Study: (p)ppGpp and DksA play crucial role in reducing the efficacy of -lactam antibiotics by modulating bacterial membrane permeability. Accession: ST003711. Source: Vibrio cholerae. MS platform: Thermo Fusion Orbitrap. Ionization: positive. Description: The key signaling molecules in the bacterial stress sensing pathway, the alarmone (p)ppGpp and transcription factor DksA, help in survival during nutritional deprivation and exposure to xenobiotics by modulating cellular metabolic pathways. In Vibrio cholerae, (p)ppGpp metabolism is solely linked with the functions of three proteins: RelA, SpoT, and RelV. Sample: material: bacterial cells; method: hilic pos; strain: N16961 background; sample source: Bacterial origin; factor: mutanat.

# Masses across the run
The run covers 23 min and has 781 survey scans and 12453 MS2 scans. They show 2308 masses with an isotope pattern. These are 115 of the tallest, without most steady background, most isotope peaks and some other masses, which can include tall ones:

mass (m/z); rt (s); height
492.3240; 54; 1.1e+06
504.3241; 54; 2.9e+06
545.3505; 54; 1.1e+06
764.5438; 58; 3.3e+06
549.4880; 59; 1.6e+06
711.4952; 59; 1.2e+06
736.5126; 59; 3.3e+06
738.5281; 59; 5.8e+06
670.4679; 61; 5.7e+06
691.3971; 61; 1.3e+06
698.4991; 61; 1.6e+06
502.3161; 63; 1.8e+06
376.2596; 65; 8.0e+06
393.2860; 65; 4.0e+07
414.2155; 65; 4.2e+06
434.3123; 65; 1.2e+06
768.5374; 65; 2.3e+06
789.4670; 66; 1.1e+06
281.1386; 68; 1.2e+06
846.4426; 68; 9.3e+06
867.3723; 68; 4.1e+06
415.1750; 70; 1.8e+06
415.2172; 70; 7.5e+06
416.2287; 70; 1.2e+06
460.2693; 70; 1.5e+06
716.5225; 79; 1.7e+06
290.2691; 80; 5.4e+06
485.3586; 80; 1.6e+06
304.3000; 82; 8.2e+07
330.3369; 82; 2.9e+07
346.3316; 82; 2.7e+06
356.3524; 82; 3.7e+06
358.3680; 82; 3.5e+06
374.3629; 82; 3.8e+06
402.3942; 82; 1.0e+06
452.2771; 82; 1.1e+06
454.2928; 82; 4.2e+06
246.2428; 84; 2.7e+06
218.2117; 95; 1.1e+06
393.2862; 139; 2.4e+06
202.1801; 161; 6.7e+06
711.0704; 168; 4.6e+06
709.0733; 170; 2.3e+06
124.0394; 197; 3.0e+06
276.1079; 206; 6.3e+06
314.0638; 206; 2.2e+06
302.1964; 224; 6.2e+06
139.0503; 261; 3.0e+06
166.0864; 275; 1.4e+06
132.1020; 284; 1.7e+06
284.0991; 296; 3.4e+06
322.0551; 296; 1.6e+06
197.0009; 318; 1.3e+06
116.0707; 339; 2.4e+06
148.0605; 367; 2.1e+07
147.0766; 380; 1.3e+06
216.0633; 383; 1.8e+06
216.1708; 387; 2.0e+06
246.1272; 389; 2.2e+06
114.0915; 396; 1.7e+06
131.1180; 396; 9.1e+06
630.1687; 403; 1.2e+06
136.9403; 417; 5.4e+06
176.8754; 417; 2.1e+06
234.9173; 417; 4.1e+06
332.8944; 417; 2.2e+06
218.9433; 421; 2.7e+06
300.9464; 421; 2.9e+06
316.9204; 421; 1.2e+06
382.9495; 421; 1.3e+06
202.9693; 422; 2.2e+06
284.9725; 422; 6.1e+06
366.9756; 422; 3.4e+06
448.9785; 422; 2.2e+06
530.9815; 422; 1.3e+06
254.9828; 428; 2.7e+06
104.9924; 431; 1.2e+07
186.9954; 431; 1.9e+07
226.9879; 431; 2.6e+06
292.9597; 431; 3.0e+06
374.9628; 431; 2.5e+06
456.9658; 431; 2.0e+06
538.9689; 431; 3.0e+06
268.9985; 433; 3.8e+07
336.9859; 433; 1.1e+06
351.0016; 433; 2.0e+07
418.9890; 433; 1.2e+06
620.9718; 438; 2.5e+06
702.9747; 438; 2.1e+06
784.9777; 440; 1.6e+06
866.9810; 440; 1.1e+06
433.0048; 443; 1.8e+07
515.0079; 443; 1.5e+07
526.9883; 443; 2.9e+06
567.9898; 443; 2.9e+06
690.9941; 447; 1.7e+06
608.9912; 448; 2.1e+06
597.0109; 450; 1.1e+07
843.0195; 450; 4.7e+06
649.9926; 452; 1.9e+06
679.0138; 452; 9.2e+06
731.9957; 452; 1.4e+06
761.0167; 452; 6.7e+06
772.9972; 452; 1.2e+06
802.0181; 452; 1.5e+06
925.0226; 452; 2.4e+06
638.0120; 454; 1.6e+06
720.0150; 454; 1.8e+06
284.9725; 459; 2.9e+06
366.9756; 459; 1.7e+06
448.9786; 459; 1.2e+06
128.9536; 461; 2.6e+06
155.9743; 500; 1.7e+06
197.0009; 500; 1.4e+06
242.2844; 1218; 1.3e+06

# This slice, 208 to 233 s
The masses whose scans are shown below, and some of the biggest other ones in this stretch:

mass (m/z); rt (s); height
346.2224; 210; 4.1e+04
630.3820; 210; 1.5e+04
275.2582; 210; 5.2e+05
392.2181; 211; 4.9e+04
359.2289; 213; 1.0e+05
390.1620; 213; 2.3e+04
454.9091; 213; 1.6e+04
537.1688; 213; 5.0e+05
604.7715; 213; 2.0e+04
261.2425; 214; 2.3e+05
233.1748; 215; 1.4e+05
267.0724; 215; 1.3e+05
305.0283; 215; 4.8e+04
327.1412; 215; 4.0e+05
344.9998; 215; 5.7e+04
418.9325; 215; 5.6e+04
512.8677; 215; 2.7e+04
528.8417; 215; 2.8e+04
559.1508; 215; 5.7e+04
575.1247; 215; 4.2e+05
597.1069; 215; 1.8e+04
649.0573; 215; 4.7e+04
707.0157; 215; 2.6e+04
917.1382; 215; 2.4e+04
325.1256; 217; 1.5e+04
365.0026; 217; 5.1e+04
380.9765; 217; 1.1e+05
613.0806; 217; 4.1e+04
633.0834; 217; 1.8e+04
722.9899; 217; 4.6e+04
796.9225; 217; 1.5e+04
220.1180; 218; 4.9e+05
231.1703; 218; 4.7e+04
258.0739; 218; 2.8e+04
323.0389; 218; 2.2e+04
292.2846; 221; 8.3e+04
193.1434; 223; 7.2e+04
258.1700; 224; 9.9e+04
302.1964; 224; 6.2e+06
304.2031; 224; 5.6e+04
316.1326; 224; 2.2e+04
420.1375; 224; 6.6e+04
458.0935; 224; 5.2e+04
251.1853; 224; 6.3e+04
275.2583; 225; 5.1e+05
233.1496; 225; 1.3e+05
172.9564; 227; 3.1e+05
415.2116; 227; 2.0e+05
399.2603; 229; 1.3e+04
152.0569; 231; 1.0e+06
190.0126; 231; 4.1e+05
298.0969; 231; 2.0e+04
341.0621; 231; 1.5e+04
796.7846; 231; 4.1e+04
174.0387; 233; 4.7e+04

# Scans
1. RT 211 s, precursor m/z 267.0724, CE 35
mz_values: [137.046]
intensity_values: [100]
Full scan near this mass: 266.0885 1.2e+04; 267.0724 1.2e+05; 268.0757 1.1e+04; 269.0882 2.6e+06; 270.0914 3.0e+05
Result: Ion C10H11N4O5+, likely [M+H]+ of C10H10N4O5; structure open. (p = 0.97).
Peak assignments: 137.046 C5H5N4O+
Chance of each structure for C10H10N4O5 [M+H]+: O=CC(CO)OC(C=O)n1cnc2c(=O)[nH]cnc21 45%; something else 55%

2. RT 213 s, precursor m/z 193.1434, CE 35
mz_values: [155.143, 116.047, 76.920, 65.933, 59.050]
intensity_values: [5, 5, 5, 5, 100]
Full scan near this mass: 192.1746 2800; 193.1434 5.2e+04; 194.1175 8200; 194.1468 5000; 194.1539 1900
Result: The ion is C9H21O4+. (p = 0.96).
Peak assignments: 59.050 C3H7O+

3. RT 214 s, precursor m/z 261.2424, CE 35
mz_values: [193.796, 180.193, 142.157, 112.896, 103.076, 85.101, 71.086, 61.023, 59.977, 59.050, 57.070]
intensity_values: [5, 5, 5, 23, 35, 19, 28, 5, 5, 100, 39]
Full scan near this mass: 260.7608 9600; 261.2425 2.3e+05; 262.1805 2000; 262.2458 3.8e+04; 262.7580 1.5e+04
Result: Ion C15H33O3+, likely [M+H]+ of C15H32O3; structure open. (p = 0.97).
Peak assignments: 57.070 C4H9+; 59.050 C3H7O+; 71.086 C5H11+; 85.101 C6H13+; 103.076 C5H11O2+
Chance of each structure for C15H32O3 [M+H]+: 1-[2-(2-methoxyethoxy)ethoxy]decane, CCCCCCCCCCOCCOCCOC 45%; something else 55%

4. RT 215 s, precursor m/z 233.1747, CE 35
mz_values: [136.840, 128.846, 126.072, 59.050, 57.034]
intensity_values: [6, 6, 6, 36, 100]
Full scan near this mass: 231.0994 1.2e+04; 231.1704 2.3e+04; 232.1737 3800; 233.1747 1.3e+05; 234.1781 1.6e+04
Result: The ion is C12H25O4+. (p = 0.95).
Peak assignments: 57.034 C3H5O+; 59.050 C3H7O+
Chance of each structure: Tetrapropylene glycol, CC(O)COC(C)COC(C)COC(C)CO as [M+H-H2O]+ 5%; CC=COC(C)COCC(C)OCC(C)O as [M+H]+ (in silico) 4%; 3-[3-(3-prop-2-enoxypropoxy)propoxy]propan-1-ol, C=CCOCCCOCCCOCCCO as [M+H]+ 4%; something else 87%

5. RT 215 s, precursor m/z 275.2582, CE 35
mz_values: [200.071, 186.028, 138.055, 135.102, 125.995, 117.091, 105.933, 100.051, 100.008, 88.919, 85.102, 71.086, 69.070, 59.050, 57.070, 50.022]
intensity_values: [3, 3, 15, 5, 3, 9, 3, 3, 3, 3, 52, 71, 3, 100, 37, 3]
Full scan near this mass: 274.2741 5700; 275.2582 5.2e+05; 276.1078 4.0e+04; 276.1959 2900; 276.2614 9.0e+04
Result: Ion C16H35O3+, likely [M+H]+ of C16H34O3; structure open. (p = 0.98).
Peak assignments: 57.070 C4H9+; 59.050 C3H7O+; 71.086 C5H11+; 85.102 C6H13+; 117.091 C6H13O2+; 135.102 C6H15O3+
Chance of each structure for C16H34O3 [M+H]+: 1-(1-decoxypropan-2-yloxy)propan-2-ol, CCCCCCCCCCOCC(C)OCC(C)O 11%; CC(C)CCCC(C)CCOCC(C)OCC(C)O (in silico) 8%; something else 81%

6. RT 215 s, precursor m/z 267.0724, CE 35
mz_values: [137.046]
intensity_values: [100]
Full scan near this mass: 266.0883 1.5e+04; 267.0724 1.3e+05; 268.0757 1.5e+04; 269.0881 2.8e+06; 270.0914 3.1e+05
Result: Ion C10H11N4O5+, likely [M+H]+ of C10H10N4O5; structure open. (p = 0.97).
Peak assignments: 137.046 C5H5N4O+
Chance of each structure for C10H10N4O5 [M+H]+: O=CC(CO)OC(C=O)n1cnc2c(=O)[nH]cnc21 45%; something else 55%

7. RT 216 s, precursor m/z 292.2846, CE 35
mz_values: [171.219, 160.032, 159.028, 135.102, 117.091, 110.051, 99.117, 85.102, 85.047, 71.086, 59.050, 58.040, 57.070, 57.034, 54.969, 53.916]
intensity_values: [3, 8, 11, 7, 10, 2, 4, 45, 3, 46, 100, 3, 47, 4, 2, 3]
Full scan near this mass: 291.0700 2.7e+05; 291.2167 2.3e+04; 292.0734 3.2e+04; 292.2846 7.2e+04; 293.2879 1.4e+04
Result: Ion C16H38NO3+, likely [M+NH4]+ of C16H34O3; structure open. (p = 0.95).
Peak assignments: 57.070 C4H9+; 59.050 C3H7O+; 71.086 C5H11+; 85.102 C6H13+; 117.091 C6H13O2+; 135.102 C6H15O3+

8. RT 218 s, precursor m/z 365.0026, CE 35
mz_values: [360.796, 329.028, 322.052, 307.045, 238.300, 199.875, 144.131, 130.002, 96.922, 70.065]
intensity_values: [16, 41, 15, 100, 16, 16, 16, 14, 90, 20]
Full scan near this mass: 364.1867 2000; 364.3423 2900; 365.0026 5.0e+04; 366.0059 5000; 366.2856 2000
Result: Losses from the precursor: HCl to 329.028.

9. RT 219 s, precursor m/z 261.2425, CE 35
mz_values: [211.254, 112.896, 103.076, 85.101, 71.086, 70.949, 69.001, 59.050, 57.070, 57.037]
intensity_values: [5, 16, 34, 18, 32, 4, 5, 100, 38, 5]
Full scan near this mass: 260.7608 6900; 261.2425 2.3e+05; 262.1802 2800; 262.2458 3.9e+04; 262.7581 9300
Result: Ion C15H33O3+, likely [M+H]+ of C15H32O3; structure open. (p = 0.97).
Peak assignments: 57.070 C4H9+; 59.050 C3H7O+; 71.086 C5H11+; 85.101 C6H13+; 103.076 C5H11O2+
Chance of each structure for C15H32O3 [M+H]+: 1-[2-(2-methoxyethoxy)ethoxy]decane, CCCCCCCCCCOCCOCCOC 45%; something else 55%

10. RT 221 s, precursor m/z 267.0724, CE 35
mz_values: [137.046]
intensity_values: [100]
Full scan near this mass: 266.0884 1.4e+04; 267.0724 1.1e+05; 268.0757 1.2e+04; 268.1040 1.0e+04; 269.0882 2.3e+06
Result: Ion C10H11N4O5+, likely [M+H]+ of C10H10N4O5; structure open. (p = 0.97).
Peak assignments: 137.046 C5H5N4O+
Chance of each structure for C10H10N4O5 [M+H]+: O=CC(CO)OC(C=O)n1cnc2c(=O)[nH]cnc21 15%; something else 85%

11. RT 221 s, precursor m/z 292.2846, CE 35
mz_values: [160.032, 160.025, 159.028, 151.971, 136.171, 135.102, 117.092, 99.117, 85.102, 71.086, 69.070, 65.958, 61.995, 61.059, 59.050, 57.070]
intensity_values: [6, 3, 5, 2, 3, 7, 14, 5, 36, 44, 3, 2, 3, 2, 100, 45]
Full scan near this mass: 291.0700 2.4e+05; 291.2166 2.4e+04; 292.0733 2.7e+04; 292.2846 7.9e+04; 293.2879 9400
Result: Ion C16H38NO3+, likely [M+NH4]+ of C16H34O3; structure open. (p = 0.95).
Peak assignments: 57.070 C4H9+; 59.050 C3H7O+; 71.086 C5H11+; 85.102 C6H13+; 99.117 C7H15+; 117.092 C6H13O2+; 135.102 C6H15O3+

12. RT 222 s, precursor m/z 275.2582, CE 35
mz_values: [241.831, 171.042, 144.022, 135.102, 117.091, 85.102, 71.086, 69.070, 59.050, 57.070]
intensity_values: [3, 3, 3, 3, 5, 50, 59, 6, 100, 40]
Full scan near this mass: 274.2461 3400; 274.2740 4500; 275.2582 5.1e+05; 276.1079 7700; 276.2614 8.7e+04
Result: Ion C16H35O3+, likely [M+H]+ of C16H34O3; structure open. (p = 0.99).
Peak assignments: 57.070 C4H9+; 59.050 C3H7O+; 69.070 C5H9+; 71.086 C5H11+; 85.102 C6H13+; 117.091 C6H13O2+
Chance of each structure for C16H34O3 [M+H]+: 1-(1-decoxypropan-2-yloxy)propan-2-ol, CCCCCCCCCCOCC(C)OCC(C)O 11%; CC(C)CCCC(C)CCOCC(C)OCC(C)O (in silico) 8%; something else 81%

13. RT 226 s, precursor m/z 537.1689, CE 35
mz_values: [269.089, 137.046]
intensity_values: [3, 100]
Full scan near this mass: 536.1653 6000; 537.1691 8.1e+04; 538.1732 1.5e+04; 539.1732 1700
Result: The ion is C20H25N8O10+. (p = 0.98).
Peak assignments: 137.046 C5H5N4O+

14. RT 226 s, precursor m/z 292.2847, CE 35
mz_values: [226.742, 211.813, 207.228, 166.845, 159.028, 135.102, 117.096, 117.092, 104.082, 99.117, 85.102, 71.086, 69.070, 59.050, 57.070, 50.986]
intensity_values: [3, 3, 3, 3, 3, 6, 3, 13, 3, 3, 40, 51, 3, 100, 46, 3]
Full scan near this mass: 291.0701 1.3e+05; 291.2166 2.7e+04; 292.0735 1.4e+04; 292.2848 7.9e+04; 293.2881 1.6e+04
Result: Ion C16H38NO3+, likely [M+NH4]+ of C16H34O3; structure open. (p = 0.95).
Peak assignments: 57.070 C4H9+; 59.050 C3H7O+; 71.086 C5H11+; 85.102 C6H13+; 117.092 C6H13O2+; 135.102 C6H15O3+

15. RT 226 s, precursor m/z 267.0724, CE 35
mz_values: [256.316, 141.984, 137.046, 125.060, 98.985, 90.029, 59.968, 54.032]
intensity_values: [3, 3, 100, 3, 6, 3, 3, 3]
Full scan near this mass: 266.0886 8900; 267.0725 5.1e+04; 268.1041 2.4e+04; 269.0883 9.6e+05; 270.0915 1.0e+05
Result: Tentative composition C10H11N4O5+. (p = 0.57).
Peak assignments: 137.046 C5H5N4O+

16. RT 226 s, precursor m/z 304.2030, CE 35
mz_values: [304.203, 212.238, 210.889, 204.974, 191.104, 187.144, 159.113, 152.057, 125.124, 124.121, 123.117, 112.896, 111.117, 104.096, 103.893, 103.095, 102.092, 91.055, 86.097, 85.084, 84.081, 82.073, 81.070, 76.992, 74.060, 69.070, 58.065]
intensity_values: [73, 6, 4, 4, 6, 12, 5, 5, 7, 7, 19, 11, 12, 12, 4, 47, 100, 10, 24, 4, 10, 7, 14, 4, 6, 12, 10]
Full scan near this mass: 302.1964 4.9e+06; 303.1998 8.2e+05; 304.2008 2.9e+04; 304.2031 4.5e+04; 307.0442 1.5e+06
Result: Tentatively CC1(C)CC(OC(=O)CCC(=O)O)CC(C)(C)N1CCO (C15H27NO5, [M+H]+). The selected precursor is its M+2 isotope peak. (p = 0.55) The spectrum may be mixed.

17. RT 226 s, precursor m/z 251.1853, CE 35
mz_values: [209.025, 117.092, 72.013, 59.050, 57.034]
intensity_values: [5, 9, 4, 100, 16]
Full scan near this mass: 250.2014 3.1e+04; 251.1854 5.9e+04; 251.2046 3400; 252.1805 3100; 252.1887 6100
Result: [M+H]+ of C12H26O5; a weak lead is Tetrapropylene glycol, CC(O)COC(C)COC(C)COC(C)CO or something close to it. (p = 0.51).
Peak assignments: 57.034 C3H5O+; 59.050 C3H7O+; 117.092 C6H13O2+
Chance of each structure for C12H26O5 [M+H]+: Tetrapropylene glycol, CC(O)COC(C)COC(C)COC(C)CO 38%; CC(O)COCC(C)OC(C)COCC(C)O 7%; 1-[2-[2-(2-hydroxypropoxy)propoxy]propoxy]propan-2-ol, CC(O)COCC(C)OCC(C)OCC(C)O 6%; 3-[3-[3-(3-hydroxypropoxy)propoxy]propoxy]propan-1-ol, OCCCOCCCOCCCOCCCO 4%; something else 45%

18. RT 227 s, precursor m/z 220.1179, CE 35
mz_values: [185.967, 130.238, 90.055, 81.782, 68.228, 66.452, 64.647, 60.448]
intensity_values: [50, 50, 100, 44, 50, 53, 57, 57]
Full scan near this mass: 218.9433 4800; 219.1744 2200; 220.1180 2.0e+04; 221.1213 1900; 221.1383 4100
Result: The ion is C9H18NO5+. This scan alone may not settle the call. Much of the strong signal is not assigned to this ion.

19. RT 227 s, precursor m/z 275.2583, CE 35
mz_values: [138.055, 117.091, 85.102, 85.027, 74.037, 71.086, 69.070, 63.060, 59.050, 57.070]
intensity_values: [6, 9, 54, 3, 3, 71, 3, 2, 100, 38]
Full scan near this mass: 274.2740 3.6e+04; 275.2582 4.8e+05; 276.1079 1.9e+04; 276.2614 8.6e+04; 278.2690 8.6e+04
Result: Ion C16H35O3+, likely [M+H]+ of C16H34O3; structure open. (p = 0.99).
Peak assignments: 57.070 C4H9+; 59.050 C3H7O+; 71.086 C5H11+; 85.102 C6H13+; 117.091 C6H13O2+
Chance of each structure for C16H34O3 [M+H]+: 1-(1-decoxypropan-2-yloxy)propan-2-ol, CCCCCCCCCCOCC(C)OCC(C)O 11%; CC(C)CCCC(C)CCOCC(C)OCC(C)O (in silico) 8%; something else 81%

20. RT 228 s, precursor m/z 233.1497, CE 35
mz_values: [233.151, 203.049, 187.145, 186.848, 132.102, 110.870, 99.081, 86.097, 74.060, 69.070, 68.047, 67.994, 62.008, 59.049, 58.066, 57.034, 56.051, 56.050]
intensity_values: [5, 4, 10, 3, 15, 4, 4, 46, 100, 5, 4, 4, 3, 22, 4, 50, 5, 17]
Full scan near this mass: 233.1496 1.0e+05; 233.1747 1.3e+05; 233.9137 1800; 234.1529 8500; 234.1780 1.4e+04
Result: Ion C10H21N2O4+, likely [M+H]+ of C10H20N2O4; structure open. (p = 0.95) The spectrum may be mixed.
Peak assignments: 56.050 C3H6N+; 57.034 C3H5O+; 58.066 C3H8N+; 59.049 C3H7O+; 69.070 C5H9+; 74.060 C3H8NO+; 86.097 C5H12N+; 99.081 C6H11O+; 132.102 C6H14NO2+; 187.145 C9H19N2O2+ (CH2O2 lost); 233.151 C10H21N2O4+ (precursor)

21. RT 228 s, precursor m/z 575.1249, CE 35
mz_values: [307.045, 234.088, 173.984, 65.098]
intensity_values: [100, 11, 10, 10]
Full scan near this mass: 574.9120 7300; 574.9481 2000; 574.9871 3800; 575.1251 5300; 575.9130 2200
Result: Comes out with scan 13, and the two masses fit one molecule, C20H24N8O10, as [M+H]+ there and [M+K]+ here. So this ion is probably C20H24KN8O10+.

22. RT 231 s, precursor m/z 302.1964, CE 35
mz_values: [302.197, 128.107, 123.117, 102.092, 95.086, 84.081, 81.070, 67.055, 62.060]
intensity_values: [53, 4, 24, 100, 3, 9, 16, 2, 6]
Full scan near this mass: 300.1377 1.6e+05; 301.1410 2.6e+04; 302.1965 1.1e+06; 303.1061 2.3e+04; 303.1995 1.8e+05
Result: The ion is C15H28NO5+. (p = 1.00).
Peak assignments: 62.060 C2H8NO+; 81.070 C6H9+; 84.081 C5H10N+; 102.092 C5H12NO+; 123.117 C9H15+; 128.107 C7H14NO+; 302.197 C15H28NO5+ (precursor)

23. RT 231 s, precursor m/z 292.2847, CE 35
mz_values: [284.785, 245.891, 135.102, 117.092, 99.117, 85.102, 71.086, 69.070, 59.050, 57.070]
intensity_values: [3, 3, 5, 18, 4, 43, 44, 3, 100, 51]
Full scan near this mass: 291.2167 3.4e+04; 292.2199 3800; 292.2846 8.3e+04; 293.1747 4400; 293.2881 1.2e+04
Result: Ion C16H38NO3+, likely [M+NH4]+ of C16H34O3; structure open. (p = 0.95).
Peak assignments: 57.070 C4H9+; 59.050 C3H7O+; 71.086 C5H11+; 85.102 C6H13+; 99.117 C7H15+; 117.092 C6H13O2+; 135.102 C6H15O3+

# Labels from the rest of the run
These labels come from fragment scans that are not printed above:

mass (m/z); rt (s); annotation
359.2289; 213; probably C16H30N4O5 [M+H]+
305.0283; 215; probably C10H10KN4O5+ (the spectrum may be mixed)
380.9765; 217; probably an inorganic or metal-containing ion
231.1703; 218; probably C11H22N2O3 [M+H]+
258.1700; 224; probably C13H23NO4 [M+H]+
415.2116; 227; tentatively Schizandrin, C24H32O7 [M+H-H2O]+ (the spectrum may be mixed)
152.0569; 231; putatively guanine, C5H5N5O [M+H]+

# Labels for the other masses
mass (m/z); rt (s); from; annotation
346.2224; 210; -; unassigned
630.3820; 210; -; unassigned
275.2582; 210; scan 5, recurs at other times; probably C16H34O3 [M+H]+ (perhaps background, or a peak's tail)
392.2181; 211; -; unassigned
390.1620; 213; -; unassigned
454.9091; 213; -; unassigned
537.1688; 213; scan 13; C20H25N8O10+, which with 559.1508 and 575.1247 fits [M+H]+ of C20H24N8O10
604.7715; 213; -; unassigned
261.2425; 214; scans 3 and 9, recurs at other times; probably C15H32O3 [M+H]+ (perhaps background, or a peak's tail)
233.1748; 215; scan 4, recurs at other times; C12H25O4+ (perhaps background, or a peak's tail)
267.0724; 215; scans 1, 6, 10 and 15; probably C10H10N4O5 [M+H]+
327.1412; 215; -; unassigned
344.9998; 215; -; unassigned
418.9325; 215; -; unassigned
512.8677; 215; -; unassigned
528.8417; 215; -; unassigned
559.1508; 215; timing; probably [M+Na]+ of the molecule that gives 537.1688 (C20H24N8O10)
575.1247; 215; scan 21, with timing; probably [M+K]+ of the molecule that gives 537.1688 (C20H24N8O10)
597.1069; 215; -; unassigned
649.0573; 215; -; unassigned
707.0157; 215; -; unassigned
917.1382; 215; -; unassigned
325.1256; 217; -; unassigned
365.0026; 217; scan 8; unassigned
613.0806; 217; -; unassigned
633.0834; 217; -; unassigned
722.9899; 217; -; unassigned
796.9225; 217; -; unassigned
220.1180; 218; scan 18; probably C9H18NO5+ (the spectrum may be mixed)
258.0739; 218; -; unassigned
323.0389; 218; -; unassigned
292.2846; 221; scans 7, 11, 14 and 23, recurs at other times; probably C16H34O3 [M+NH4]+ (perhaps background, or a peak's tail)
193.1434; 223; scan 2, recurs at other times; C9H21O4+ (perhaps background, or a peak's tail)
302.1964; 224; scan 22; C15H28NO5+
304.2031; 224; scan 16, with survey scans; probably an isotope peak of 302.1964
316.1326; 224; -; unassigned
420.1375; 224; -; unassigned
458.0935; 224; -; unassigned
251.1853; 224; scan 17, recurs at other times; tentatively Tetrapropylene glycol or an isomer, C12H26O5 [M+H]+, usually a lab contaminant (perhaps background, or a peak's tail)
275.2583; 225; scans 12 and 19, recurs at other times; probably C16H34O3 [M+H]+ (perhaps background, or a peak's tail)
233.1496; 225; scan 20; probably C10H20N2O4 [M+H]+ (the spectrum may be mixed)
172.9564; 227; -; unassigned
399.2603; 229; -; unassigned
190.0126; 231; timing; probably [M+K]+ of the molecule that gives 152.0569 (putatively guanine)
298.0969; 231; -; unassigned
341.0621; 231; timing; probably [2M+K]+ of the molecule that gives 152.0569 (putatively guanine)
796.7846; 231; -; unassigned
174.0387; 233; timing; probably [M+Na]+ of the molecule that gives 152.0569 (putatively guanine)

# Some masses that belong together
- At 213 s, 3 masses probably come from one molecule, C20H24N8O10: 537.1688 [M+H]+, 559.1508 [M+Na]+ and 575.1247 [M+K]+.
- At 231 s, 4 masses probably come from one molecule, putatively guanine (C5H5N5O): 152.0569 [M+H]+, 174.0387 [M+Na]+, 190.0126 [M+K]+ and 341.0621 [2M+K]+.